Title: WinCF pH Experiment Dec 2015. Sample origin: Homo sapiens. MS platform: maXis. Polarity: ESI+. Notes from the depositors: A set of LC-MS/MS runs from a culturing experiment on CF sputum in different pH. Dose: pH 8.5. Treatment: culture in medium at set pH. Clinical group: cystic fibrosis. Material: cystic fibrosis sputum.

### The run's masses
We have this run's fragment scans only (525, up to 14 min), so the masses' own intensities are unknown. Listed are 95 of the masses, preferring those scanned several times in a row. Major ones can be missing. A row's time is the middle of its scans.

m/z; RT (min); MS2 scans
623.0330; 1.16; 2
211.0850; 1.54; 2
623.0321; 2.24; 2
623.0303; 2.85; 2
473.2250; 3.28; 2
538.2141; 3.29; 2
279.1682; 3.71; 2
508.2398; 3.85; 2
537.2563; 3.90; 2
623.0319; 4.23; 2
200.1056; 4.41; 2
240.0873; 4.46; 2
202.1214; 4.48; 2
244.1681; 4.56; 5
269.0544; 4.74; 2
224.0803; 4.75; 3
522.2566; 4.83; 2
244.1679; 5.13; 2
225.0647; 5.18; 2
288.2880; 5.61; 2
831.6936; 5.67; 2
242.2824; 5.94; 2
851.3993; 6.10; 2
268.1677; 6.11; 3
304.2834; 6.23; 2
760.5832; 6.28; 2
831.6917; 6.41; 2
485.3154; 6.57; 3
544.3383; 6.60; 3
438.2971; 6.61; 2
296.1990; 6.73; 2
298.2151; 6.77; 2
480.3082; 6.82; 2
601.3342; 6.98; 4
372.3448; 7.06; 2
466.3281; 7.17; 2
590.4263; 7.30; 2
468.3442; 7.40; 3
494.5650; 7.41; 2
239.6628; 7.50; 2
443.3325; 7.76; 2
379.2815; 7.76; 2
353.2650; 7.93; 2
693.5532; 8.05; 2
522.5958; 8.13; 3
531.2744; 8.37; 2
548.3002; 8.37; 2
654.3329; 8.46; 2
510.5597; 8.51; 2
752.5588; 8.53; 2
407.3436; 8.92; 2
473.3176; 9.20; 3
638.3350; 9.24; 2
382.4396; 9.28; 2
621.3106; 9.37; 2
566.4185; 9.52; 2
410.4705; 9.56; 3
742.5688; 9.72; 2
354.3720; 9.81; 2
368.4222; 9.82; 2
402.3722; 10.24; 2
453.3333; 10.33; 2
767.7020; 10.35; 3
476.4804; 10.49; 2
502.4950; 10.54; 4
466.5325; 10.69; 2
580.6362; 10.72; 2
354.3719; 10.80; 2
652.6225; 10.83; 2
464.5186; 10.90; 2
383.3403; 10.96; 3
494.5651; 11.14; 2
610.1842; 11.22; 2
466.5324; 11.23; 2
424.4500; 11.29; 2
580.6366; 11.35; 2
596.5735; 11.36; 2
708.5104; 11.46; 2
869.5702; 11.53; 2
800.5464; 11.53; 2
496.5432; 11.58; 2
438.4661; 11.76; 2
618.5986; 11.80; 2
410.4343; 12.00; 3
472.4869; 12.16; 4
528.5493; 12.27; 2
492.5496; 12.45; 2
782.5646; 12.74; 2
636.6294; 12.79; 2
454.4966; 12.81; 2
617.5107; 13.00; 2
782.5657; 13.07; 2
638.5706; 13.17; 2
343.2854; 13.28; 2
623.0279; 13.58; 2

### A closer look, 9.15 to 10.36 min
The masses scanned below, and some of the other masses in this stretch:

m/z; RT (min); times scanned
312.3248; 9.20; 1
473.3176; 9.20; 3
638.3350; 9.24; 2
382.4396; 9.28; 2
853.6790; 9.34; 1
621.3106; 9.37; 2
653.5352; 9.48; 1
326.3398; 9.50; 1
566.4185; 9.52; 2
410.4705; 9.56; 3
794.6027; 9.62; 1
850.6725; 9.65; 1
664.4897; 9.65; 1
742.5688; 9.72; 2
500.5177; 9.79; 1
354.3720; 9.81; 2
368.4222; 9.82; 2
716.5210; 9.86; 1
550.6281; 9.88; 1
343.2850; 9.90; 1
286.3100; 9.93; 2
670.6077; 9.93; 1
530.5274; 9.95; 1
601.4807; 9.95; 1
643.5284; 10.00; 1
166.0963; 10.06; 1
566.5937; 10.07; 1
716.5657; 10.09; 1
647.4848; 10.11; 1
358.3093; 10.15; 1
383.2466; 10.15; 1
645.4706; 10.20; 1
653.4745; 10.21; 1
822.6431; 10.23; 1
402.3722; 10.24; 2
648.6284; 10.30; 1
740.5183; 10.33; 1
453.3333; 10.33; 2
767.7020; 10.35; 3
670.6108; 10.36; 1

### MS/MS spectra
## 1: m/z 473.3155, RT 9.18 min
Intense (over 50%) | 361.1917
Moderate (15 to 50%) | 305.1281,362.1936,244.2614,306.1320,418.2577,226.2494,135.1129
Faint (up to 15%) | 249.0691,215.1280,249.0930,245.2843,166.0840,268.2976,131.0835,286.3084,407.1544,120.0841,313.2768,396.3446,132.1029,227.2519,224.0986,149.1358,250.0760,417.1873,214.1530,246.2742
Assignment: Tentative composition C29H46O3P+. This scan alone may not settle the call.

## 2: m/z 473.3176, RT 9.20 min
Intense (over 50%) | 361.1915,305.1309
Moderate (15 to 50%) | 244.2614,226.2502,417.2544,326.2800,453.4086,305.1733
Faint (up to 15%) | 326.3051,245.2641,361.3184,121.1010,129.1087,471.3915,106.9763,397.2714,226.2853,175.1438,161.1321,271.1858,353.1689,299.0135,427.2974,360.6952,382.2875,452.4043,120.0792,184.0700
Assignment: Mass differences fit C4H8 to 417.2544. Fragments with one fitting formula: 161.1321 C12H17+, 121.1010 C9H13+.

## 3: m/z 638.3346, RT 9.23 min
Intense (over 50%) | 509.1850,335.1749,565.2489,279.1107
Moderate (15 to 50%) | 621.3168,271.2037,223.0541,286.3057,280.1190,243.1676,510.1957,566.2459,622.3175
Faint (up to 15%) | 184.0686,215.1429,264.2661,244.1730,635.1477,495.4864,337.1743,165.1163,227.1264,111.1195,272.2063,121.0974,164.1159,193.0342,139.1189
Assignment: Tentative composition C33H54NO7P2+. This ion alone may not settle the call. Estimated probability 0.82.
Fragment ions: m/z 215.1429 C15H19O+ | m/z 227.1264 C12H19O4+ | m/z 264.2661 C18H34N+ | m/z 271.2037 C19H27O+ | m/z 279.1107 C8H25O6P2+ | m/z 509.1850 C25H35O7P2+ | m/z 565.2489 C29H43O7P2+

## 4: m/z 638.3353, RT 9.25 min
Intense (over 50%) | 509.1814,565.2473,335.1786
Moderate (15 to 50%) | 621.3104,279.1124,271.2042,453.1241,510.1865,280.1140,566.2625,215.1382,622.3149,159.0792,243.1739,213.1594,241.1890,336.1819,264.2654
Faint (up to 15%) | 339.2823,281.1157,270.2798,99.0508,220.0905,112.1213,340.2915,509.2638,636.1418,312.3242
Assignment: Mass differences fit NH3 to 621.3104.

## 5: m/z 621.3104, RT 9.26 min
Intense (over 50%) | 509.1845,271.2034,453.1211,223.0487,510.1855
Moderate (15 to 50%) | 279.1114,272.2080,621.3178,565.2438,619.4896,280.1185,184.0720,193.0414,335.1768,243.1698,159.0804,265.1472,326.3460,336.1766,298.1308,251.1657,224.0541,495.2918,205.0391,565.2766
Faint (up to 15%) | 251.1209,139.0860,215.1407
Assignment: C33H51O7P2+; most likely C33H50O7P2 as [M+H]+. No structure assigned. This scan alone may not settle the call. Estimated probability 0.82.
Fragment ions: m/z 159.0804 C11H11O+ | m/z 215.1407 C15H19O+ | m/z 223.0487 C4H17O6P2+ | m/z 271.2034 C19H27O+ | m/z 298.1308 C15H23O4P+• | m/z 453.1211 C21H27O7P2+ | m/z 509.1845 C25H35O7P2+ | m/z 565.2438 C29H43O7P2+
Ranked candidates for C33H50O7P2 [M+H]+: CC(C)(C)c1ccc(OP2OCC3(CO2)COP(=O)(Oc2ccc(C(C)(C)C)cc2C(C)(C)C)OC3)c(C(C)(C)C)c1, p=0.36 | other, p=0.64

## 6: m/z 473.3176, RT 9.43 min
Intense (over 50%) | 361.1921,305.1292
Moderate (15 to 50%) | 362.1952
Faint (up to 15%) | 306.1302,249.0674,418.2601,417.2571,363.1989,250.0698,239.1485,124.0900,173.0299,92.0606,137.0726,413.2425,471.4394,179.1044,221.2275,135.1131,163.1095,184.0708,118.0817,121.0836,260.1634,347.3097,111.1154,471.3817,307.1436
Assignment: C29H46O3P+; most likely C29H45O3P as [M+H]+. No structure assigned. Estimated probability 0.90. Likely class: Benzene and substituted derivatives.
Fragment ions: m/z 305.1292 C17H22O3P+ | m/z 361.1921 C21H30O3P+
Ranked candidates for C29H45O3P [M+H]+: CC(C)(C)c1ccc(OP(C)(=O)Oc2ccc(C(C)(C)C)cc2C(C)(C)C)c(C(C)(C)C)c1, p=0.25 | bis(2,4-ditert-butylphenyl) methyl phosphite, COP(Oc1ccc(C(C)(C)C)cc1C(C)(C)C)Oc1ccc(C(C)(C)C)cc1C(C)(C)C, p=0.14 | Cc1cc(C(C)(C)C)c(OP(O)Oc2ccc(C(C)(C)C)cc2C(C)(C)C)c(C(C)(C)C)c1, p=0.11 | other, p=0.50

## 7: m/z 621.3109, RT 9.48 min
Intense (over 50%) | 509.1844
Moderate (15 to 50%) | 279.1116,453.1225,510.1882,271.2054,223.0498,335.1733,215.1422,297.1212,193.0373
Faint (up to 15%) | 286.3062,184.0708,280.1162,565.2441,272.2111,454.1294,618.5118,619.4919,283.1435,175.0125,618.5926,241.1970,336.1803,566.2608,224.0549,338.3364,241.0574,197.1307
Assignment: C33H51O7P2+; most likely C33H50O7P2 as [M+H]+. No structure assigned. Estimated probability 0.95.
Fragment ions: m/z 193.0373 C3H15O5P2+ | m/z 215.1422 C15H19O+ | m/z 271.2054 C19H27O+ | m/z 283.1435 C15H24O3P+ | m/z 335.1733 C12H33O6P2+ | m/z 453.1225 C21H27O7P2+ | m/z 454.1294 C21H28O7P2+• | m/z 509.1844 C25H35O7P2+ | m/z 565.2441 C29H43O7P2+
Ranked candidates for C33H50O7P2 [M+H]+: CC(C)(C)c1ccc(OP2OCC3(CO2)COP(=O)(Oc2ccc(C(C)(C)C)cc2C(C)(C)C)OC3)c(C(C)(C)C)c1, p=0.45 | other, p=0.55

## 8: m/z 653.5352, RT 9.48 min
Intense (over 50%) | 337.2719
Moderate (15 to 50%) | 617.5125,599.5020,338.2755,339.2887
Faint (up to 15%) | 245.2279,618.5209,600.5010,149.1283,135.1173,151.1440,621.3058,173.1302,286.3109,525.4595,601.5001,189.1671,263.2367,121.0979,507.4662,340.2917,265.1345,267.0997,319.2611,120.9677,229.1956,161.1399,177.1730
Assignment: Tentative composition C39H73O7+.
Fragment ions: m/z 135.1173 C10H15+ | m/z 229.1956 C17H25+ | m/z 263.2367 C18H31O+ | m/z 319.2611 C21H35O2+ | m/z 337.2719 C21H37O3+ | m/z 339.2887 C21H39O3+ | m/z 599.5020 C39H67O4+ | m/z 601.5001 C35H69O7+ | m/z 617.5125 C39H69O5+ | m/z 618.5209 C39H70O5+•

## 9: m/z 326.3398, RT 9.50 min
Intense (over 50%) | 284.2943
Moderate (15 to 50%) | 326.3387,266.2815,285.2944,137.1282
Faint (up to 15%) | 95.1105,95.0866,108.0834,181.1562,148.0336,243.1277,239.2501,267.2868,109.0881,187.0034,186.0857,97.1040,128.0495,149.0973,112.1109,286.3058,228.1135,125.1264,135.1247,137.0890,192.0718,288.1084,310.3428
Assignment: Tentative composition C21H44NO+.

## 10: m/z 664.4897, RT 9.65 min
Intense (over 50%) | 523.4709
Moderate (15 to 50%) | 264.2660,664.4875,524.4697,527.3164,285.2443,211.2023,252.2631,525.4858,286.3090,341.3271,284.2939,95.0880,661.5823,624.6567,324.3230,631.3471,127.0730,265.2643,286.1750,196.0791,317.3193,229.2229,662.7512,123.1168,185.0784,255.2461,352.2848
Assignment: [M+H]+ of PE 30:0, C35H70NO8P (rule-based lipid annotation).
Fragment ions: m/z 123.1168 C9H15+ | m/z 264.2660 C18H34N+ | m/z 284.2939 C18H38NO+ | m/z 285.2443 C20H31N+• | m/z 286.1750 C11H29NO5P+ | m/z 286.3090 C18H40NO+ | m/z 317.3193 C23H41+ | m/z 324.3230 C21H42NO+ | m/z 352.2848 C21H38NO3+ | m/z 523.4709 C33H63O4+ | m/z 525.4858 C33H65O4+ | m/z 664.4875 precursor

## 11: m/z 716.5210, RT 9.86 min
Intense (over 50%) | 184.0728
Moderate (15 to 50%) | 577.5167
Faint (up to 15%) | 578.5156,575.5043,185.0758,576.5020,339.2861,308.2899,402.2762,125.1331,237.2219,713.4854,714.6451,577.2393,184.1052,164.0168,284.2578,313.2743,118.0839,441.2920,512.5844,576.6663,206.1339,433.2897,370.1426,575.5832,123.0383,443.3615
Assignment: The ion is C39H75NO8P+. Estimated probability 1.00. Likely class: Glycerophospholipids.
Fragment ions: m/z 184.0728 C5H15NO4P+ | m/z 339.2861 C21H39O3+ | m/z 575.5043 C37H67O4+ | m/z 577.5167 C37H69O4+

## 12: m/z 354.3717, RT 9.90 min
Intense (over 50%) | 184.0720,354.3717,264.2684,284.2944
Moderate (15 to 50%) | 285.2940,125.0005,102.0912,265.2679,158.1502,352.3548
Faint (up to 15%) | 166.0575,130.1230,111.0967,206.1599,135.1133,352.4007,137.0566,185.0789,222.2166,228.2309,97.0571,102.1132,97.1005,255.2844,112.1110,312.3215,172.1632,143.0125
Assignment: Fragments with one fitting formula: 130.1230 C7H16NO+, 112.1110 C7H14N+, 97.1005 C7H13+.

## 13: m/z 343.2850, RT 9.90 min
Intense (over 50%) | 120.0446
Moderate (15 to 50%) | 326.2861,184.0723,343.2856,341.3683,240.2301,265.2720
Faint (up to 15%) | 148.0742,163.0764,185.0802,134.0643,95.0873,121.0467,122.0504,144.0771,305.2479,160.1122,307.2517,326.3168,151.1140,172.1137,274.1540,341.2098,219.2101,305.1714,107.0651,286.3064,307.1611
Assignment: Fragments with one fitting formula: 160.1122 C11H14N+.

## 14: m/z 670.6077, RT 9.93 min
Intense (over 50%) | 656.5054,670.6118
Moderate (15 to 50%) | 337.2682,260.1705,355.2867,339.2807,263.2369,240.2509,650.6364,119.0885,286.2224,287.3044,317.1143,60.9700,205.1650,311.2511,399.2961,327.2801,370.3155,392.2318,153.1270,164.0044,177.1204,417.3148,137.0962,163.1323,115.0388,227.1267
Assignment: Tentative composition C42H81NNaO3+. This ion alone may not settle the call. Some main peaks are unassigned, so the spectrum may be mixed.

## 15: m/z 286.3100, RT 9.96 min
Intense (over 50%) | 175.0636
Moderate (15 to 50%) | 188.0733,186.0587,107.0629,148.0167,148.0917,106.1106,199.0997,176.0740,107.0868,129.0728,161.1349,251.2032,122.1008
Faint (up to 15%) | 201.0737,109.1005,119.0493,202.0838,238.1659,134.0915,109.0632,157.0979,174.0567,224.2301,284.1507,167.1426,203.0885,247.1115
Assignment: No confident match or formula.

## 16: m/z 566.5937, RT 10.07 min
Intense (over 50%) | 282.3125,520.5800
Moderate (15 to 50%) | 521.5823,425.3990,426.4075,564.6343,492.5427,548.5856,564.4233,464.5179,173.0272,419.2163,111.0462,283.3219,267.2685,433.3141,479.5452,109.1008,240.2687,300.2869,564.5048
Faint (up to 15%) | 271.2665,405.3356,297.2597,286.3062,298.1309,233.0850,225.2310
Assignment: Mass differences fit H2O to 548.5856. Fragments with one fitting formula: 109.1008 C8H13+.

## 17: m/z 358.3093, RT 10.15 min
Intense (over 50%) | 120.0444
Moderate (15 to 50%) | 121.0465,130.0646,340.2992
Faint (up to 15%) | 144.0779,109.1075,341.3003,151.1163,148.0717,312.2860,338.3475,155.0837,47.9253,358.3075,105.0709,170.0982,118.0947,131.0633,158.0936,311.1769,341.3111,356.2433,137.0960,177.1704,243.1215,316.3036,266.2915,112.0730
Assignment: Tentative composition C24H40NO+. This scan alone may not settle the call. Estimated probability 0.78.
Fragment ions: m/z 120.0444 C7H6NO+ | m/z 130.0646 C9H8N+ | m/z 137.0960 C9H13O+ | m/z 340.2992 C24H38N+ | m/z 358.3075 precursor

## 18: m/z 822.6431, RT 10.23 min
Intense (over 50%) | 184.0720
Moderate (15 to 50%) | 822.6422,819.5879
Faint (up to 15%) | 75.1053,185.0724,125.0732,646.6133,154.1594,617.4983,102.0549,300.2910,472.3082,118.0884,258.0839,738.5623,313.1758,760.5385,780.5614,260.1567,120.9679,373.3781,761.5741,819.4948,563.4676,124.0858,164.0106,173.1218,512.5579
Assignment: Mass differences fit C6H8O6 to 646.6133. Fragments with one fitting formula: 154.1594 C10H20N+, 124.0858 C6H10N3+, 102.0549 C4H8NO2+.

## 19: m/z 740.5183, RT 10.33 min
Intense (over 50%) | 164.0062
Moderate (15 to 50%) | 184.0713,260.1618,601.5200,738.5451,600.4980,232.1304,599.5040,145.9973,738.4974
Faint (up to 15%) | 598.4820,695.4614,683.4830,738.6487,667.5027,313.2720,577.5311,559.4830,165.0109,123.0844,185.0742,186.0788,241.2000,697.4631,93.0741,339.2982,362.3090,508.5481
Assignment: Tentative composition C41H75NO8P+. Estimated probability 0.58.
Fragment ions: m/z 184.0713 C5H15NO4P+ | m/z 260.1618 C16H22NO2+ | m/z 313.2720 C19H37O3+ | m/z 599.5040 C39H67O4+ | m/z 600.4980 C38H66NO4+ | m/z 601.5200 C39H69O4+ | m/z 667.5027 C39H72O6P+ | m/z 683.4830 C38H70NO7P+• | m/z 695.4614 C39H68O8P+

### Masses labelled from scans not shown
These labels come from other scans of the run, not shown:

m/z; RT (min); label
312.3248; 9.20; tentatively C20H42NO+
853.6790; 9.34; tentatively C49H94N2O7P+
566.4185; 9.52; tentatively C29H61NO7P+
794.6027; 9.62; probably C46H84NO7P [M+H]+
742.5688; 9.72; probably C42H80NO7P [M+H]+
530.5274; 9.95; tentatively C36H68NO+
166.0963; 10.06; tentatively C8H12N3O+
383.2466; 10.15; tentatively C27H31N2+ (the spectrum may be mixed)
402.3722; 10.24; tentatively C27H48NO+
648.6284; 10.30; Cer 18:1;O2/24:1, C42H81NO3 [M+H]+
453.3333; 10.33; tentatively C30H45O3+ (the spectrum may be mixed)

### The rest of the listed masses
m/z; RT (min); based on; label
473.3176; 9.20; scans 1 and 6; probably C29H45O3P [M+H]+
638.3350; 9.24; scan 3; tentatively C33H54NO7P2+
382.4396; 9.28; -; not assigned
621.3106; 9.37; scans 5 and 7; probably C33H50O7P2 [M+H]+
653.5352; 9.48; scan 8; tentatively C39H73O7+
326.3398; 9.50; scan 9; tentatively C21H44NO+
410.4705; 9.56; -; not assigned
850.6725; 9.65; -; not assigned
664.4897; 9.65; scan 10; PE 30:0, C35H70NO8P [M+H]+
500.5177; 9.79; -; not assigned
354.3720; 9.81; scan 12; not assigned
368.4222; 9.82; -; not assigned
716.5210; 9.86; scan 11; C39H75NO8P+
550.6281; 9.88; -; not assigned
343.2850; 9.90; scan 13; not assigned
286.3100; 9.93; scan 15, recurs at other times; not assigned (perhaps background, or a peak's tail)
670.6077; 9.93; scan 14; tentatively C42H81NNaO3+ (the spectrum may be mixed)
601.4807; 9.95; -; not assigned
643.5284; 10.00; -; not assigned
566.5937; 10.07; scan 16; not assigned
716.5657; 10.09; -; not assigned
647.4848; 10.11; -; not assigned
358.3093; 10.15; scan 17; tentatively C24H40NO+
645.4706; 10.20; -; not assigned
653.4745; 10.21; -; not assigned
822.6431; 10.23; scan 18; not assigned
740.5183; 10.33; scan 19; tentatively C41H75NO8P+
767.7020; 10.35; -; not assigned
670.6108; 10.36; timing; probably [M+Na]+ of the molecule that gives 648.6284 (Cer 18:1;O2/24:1)

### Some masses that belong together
- At 10.30 min, 2 masses probably come from one molecule, Cer 18:1;O2/24:1 (C42H81NO3): 648.6284 [M+H]+ and 670.6108 [M+Na]+.